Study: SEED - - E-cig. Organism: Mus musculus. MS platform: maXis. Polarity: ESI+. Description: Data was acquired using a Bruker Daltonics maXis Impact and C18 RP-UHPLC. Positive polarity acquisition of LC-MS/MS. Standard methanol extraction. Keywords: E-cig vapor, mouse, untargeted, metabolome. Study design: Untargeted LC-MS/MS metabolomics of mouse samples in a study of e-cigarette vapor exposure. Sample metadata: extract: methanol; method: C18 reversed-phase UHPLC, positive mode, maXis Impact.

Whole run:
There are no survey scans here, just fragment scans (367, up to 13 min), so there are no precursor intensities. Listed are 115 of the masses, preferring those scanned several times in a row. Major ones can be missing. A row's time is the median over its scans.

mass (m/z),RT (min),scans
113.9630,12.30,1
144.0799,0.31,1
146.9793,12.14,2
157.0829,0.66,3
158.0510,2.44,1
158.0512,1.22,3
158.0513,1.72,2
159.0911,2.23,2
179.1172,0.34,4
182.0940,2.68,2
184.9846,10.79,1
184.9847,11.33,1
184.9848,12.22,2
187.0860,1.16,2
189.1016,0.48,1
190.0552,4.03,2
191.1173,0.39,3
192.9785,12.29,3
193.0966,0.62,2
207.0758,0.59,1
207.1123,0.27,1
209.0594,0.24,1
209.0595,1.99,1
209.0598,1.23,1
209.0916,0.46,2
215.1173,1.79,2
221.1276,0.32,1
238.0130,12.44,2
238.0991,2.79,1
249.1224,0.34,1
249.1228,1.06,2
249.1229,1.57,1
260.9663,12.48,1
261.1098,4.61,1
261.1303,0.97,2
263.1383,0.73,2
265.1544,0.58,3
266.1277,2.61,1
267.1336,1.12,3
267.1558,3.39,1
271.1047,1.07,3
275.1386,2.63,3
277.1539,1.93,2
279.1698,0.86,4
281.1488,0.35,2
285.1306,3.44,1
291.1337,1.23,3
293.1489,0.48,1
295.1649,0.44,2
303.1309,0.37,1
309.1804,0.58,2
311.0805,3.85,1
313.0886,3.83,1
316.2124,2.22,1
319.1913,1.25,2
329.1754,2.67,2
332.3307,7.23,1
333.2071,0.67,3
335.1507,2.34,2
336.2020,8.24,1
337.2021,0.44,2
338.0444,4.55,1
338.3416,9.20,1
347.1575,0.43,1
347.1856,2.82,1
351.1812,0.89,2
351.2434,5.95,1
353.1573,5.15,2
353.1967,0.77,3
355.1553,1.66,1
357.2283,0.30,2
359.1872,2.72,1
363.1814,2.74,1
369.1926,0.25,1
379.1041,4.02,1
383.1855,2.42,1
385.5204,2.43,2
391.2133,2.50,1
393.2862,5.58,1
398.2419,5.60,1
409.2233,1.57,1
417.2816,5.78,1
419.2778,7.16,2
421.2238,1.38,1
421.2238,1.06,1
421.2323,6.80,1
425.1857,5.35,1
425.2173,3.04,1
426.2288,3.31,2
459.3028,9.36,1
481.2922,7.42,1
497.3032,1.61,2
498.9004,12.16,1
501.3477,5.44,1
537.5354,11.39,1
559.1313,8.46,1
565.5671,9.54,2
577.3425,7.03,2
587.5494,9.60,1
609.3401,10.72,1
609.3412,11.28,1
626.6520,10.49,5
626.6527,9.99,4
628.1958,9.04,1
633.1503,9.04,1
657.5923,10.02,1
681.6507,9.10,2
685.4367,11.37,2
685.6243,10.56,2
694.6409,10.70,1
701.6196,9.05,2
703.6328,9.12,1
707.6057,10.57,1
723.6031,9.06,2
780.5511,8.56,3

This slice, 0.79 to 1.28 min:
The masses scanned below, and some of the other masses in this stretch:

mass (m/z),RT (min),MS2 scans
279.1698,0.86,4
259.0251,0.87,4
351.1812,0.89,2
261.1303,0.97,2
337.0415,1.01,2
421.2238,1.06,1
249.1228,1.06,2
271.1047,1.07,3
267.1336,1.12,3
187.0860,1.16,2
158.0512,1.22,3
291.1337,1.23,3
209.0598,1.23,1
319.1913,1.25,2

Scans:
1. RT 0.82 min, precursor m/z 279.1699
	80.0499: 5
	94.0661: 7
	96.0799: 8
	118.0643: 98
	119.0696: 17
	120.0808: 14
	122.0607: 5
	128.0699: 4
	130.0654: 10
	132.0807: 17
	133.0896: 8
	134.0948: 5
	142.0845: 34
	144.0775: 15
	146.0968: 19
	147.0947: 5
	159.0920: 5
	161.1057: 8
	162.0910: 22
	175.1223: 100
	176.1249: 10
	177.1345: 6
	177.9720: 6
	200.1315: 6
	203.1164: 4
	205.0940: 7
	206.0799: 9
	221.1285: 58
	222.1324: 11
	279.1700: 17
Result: Candidate ion formulas, none certain: C15H23N2O3+ 0.59. Top candidate: [M+H]+ of C15H22N2O3. Assuming C15H23N2O3+: fragments: 221.1285 C12H17N2O2+, 206.0799 C11H12NO3+, 203.1164 C12H15N2O+, 175.1223 C11H15N2+, 162.0910 C10H12NO+, 161.1057 C10H13N2+, 159.0920 C10H11N2+, 146.0968 C10H12N+, 142.0845 C7H12NO2+, 134.0948 C9H12N+, 132.0807 C9H10N+, 130.0654 C9H8N+, 128.0699 C6H10NO2+, 122.0607 C7H8NO+, 120.0808 C8H10N+, 118.0643 C8H8N+, 96.0799 C6H10N+, 80.0499 C5H6N+. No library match.

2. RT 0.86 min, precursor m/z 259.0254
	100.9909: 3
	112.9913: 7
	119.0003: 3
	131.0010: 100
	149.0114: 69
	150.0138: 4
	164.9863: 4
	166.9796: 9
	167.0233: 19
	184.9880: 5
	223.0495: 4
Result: Reads as metal adduct ion.

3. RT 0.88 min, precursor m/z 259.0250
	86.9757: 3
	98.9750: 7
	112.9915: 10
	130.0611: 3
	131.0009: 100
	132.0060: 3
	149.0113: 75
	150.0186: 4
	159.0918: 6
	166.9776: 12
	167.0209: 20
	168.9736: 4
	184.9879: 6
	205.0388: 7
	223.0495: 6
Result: Reads as metal adduct ion.

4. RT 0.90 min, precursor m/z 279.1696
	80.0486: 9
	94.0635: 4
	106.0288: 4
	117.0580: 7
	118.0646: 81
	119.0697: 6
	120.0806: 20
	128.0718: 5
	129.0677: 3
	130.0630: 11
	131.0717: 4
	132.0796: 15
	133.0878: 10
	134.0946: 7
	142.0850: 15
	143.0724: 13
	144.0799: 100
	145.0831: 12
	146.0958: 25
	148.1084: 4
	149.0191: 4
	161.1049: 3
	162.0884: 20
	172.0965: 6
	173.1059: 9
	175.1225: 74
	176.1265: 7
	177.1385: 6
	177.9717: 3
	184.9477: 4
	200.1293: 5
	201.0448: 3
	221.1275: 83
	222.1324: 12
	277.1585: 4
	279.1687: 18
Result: Candidate ion formulas, none certain: C15H23N2O3+ 0.52. Top candidate: [M+H]+ of C15H22N2O3. Assuming C15H23N2O3+: assigned product ions: 221.1275 C12H17N2O2+, 177.1385 C11H17N2+, 175.1225 C11H15N2+, 173.1059 C11H13N2+, 172.0965 C8H14NO3+, 146.0958 C10H12N+, 144.0799 C10H10N+, 142.0850 C7H12NO2+, 134.0946 C9H12N+, 132.0796 C9H10N+, 120.0806 C8H10N+, 118.0646 C8H8N+, 94.0635 C6H8N+, 80.0486 C5H6N+. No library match.

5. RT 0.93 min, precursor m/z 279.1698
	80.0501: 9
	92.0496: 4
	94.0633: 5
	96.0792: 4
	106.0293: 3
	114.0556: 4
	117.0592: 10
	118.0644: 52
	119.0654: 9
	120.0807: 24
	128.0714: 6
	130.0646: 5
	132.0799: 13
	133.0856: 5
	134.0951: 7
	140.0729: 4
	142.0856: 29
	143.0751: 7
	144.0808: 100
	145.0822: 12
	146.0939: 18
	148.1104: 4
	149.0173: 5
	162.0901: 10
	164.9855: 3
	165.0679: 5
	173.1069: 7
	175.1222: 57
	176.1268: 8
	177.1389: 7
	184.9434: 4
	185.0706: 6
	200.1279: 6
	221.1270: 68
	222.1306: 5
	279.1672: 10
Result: Candidate ion formulas, none certain: C15H23N2O3+ 0.56. Top candidate: [M+H]+ of C15H22N2O3. Assuming C15H23N2O3+: fragments: 221.1270 C12H17N2O2+, 200.1279 C10H18NO3+, 177.1389 C11H17N2+, 175.1222 C11H15N2+, 173.1069 C11H13N2+, 165.0679 C13H9+, 162.0901 C10H12NO+, 148.1104 C10H14N+, 144.0808 C10H10N+, 142.0856 C7H12NO2+, 134.0951 C9H12N+, 132.0799 C9H10N+, 130.0646 C9H8N+, 120.0807 C8H10N+, 118.0644 C8H8N+, 114.0556 C5H8NO2+, 94.0633 C6H8N+, 80.0501 C5H6N+. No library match.

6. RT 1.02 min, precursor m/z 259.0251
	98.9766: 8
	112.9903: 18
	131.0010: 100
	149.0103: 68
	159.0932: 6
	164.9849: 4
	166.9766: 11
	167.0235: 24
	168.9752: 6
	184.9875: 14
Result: Reads as metal adduct ion.

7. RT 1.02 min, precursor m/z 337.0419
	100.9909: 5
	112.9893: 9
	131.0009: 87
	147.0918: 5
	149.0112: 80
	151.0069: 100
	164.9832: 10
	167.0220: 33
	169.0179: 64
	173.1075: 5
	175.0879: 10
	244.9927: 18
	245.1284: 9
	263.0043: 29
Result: Reads as metal adduct ion.

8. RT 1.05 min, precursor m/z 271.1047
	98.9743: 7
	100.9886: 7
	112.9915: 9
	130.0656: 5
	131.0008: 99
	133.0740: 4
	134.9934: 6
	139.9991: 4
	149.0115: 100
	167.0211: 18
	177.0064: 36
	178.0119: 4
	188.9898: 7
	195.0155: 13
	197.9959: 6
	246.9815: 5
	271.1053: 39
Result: Ion formula probably C13H16N2NaO3+. This ion alone may not settle the call.

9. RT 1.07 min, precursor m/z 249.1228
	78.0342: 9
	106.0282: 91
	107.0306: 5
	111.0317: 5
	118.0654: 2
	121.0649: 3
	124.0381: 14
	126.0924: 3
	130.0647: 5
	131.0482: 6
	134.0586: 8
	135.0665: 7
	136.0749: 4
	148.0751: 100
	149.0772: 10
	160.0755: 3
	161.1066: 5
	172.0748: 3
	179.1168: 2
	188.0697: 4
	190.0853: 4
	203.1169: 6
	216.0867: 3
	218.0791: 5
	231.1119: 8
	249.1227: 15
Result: Ion C13H17N2O3+, likely [M+H]+ of C13H16N2O3; structure open.
Assigned peaks:
m/z 249.1227 C13H17N2O3+ (precursor)
m/z 231.1119 C13H15N2O2+ loss of H2O
m/z 218.0791 C12H12NO3+ loss of CH5N
m/z 203.1169 C12H15N2O+ loss of CH2O2
m/z 188.0697 C11H10NO2+ loss of C2H7NO
m/z 161.1066 C10H13N2+ loss of C3H4O3
m/z 148.0751 C9H10NO+
m/z 136.0749 C8H10NO+
m/z 134.0586 C8H8NO+
m/z 131.0482 C9H7O+
m/z 130.0647 C9H8N+
m/z 124.0381 C6H6NO2+
m/z 106.0282 C6H4NO+
m/z 78.0342 C5H4N+

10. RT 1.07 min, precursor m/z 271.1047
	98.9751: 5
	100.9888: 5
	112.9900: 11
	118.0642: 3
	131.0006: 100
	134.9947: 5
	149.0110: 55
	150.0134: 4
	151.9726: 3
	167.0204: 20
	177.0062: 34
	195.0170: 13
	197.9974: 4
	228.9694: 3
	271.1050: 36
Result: Comes out with scan 9, and the two masses fit one molecule, C13H16N2O3, as [M+H]+ there and [M+Na]+ here. The ion is then C13H16N2NaO3+.

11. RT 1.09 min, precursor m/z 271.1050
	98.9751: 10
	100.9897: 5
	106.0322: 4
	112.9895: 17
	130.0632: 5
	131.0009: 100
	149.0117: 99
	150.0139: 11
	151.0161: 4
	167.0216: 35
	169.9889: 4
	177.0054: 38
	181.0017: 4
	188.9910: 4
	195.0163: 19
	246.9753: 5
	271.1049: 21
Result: Appears at about the same time as scan 9, and together they fit one molecule, C13H16N2O3, as [M+H]+ there and [M+Na]+ here. That would make the ion C13H16N2NaO3+.

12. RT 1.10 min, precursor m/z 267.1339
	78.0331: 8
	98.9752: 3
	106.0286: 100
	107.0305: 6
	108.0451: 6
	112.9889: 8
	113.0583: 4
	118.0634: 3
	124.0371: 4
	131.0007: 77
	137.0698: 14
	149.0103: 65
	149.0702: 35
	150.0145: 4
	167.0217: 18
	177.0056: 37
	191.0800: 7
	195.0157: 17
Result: Ion formula probably C13H19N2O4+. This ion alone may not settle the call.
Assigned peaks:
m/z 191.0800 C10H11N2O2+ loss of C3H8O2
m/z 149.0702 C8H9N2O+
m/z 137.0698 C7H9N2O+
m/z 113.0583 C6H9O2+
m/z 108.0451 C6H6NO+
m/z 106.0286 C6H4NO+
m/z 78.0331 C5H4N+

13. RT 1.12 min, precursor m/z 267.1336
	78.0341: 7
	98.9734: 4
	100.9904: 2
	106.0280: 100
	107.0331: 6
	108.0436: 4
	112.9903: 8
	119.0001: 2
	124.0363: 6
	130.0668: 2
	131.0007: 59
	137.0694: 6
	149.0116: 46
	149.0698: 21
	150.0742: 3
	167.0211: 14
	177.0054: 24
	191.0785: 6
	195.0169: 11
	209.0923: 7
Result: Ion formula probably C13H19N2O4+. This ion alone may not settle the call.

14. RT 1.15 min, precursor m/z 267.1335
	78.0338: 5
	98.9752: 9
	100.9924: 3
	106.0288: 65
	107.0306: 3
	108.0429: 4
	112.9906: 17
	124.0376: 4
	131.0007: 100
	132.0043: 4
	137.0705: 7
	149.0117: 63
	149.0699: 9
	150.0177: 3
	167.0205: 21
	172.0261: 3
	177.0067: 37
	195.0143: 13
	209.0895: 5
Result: Ion formula probably C13H19N2O4+. This ion alone may not settle the call. Some main peaks are unassigned, so the spectrum may be mixed.

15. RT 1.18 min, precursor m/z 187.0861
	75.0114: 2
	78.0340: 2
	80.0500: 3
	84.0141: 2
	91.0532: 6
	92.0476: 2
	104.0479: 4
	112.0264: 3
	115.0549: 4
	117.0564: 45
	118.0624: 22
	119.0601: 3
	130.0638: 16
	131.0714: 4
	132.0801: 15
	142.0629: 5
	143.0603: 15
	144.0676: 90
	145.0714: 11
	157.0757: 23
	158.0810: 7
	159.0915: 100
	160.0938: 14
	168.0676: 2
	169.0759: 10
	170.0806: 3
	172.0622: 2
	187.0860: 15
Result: Ion C11H11N2O+, likely [M+H]+ of C11H10N2O; structure open.
Assigned peaks:
m/z 187.0860 C11H11N2O+ (precursor)
m/z 169.0759 C11H9N2+ loss of H2O
m/z 159.0915 C10H11N2+ loss of CO
m/z 157.0757 C10H9N2+ loss of CH2O
m/z 143.0603 C9H7N2+ loss of C2H4O
m/z 132.0801 C9H10N+ loss of C2HNO
m/z 130.0638 C9H8N+ loss of C2H3NO
m/z 115.0549 C9H7+ loss of C2H4N2O
m/z 91.0532 C7H7+ loss of C4H4N2O
Candidates for C11H10N2O [M+H]+, with the chance of each:
1-methyl-5-pyridin-3-ylpyrrole-2-carbaldehyde, Cn1c(C=O)ccc1-c1cccnc1 0.27
none of these 0.73

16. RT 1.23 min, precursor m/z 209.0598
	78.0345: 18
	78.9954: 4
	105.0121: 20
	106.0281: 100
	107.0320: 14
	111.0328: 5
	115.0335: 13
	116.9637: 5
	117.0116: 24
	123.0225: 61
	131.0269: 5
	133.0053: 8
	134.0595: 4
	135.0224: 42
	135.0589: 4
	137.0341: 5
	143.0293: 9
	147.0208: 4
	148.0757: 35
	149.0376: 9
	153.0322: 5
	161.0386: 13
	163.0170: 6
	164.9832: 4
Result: Fragments with one fitting formula: 78.0345 C5H4N+. Candidate ion formulas, none certain: C6H13N2O4S+ 0.11. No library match.

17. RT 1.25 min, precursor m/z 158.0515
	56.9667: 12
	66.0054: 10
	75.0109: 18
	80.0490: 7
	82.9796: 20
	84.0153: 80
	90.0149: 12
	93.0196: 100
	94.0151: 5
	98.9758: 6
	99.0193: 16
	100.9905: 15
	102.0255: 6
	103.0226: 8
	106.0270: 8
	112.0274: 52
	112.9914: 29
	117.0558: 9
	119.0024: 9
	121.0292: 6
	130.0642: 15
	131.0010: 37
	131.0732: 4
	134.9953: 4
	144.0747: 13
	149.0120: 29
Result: Fragments with one fitting formula: 80.0490 C5H6N+. No confident formula. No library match.

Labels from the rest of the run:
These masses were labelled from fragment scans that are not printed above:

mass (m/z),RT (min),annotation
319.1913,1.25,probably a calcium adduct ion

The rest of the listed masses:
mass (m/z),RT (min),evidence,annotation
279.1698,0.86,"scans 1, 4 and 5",unlabelled
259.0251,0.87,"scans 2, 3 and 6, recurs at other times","probably a metal adduct ion (perhaps background, or a peak's tail)"
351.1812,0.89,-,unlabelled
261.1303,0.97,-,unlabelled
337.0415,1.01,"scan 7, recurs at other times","probably a metal adduct ion (perhaps background, or a peak's tail)"
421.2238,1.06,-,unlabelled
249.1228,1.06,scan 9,probably C13H16N2O3 [M+H]+
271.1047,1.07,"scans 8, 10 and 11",tentatively C13H16N2NaO3+
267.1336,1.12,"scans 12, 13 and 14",tentatively C13H19N2O4+
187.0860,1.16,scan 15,probably C11H10N2O [M+H]+
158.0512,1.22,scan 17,unlabelled
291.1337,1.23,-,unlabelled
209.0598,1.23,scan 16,unlabelled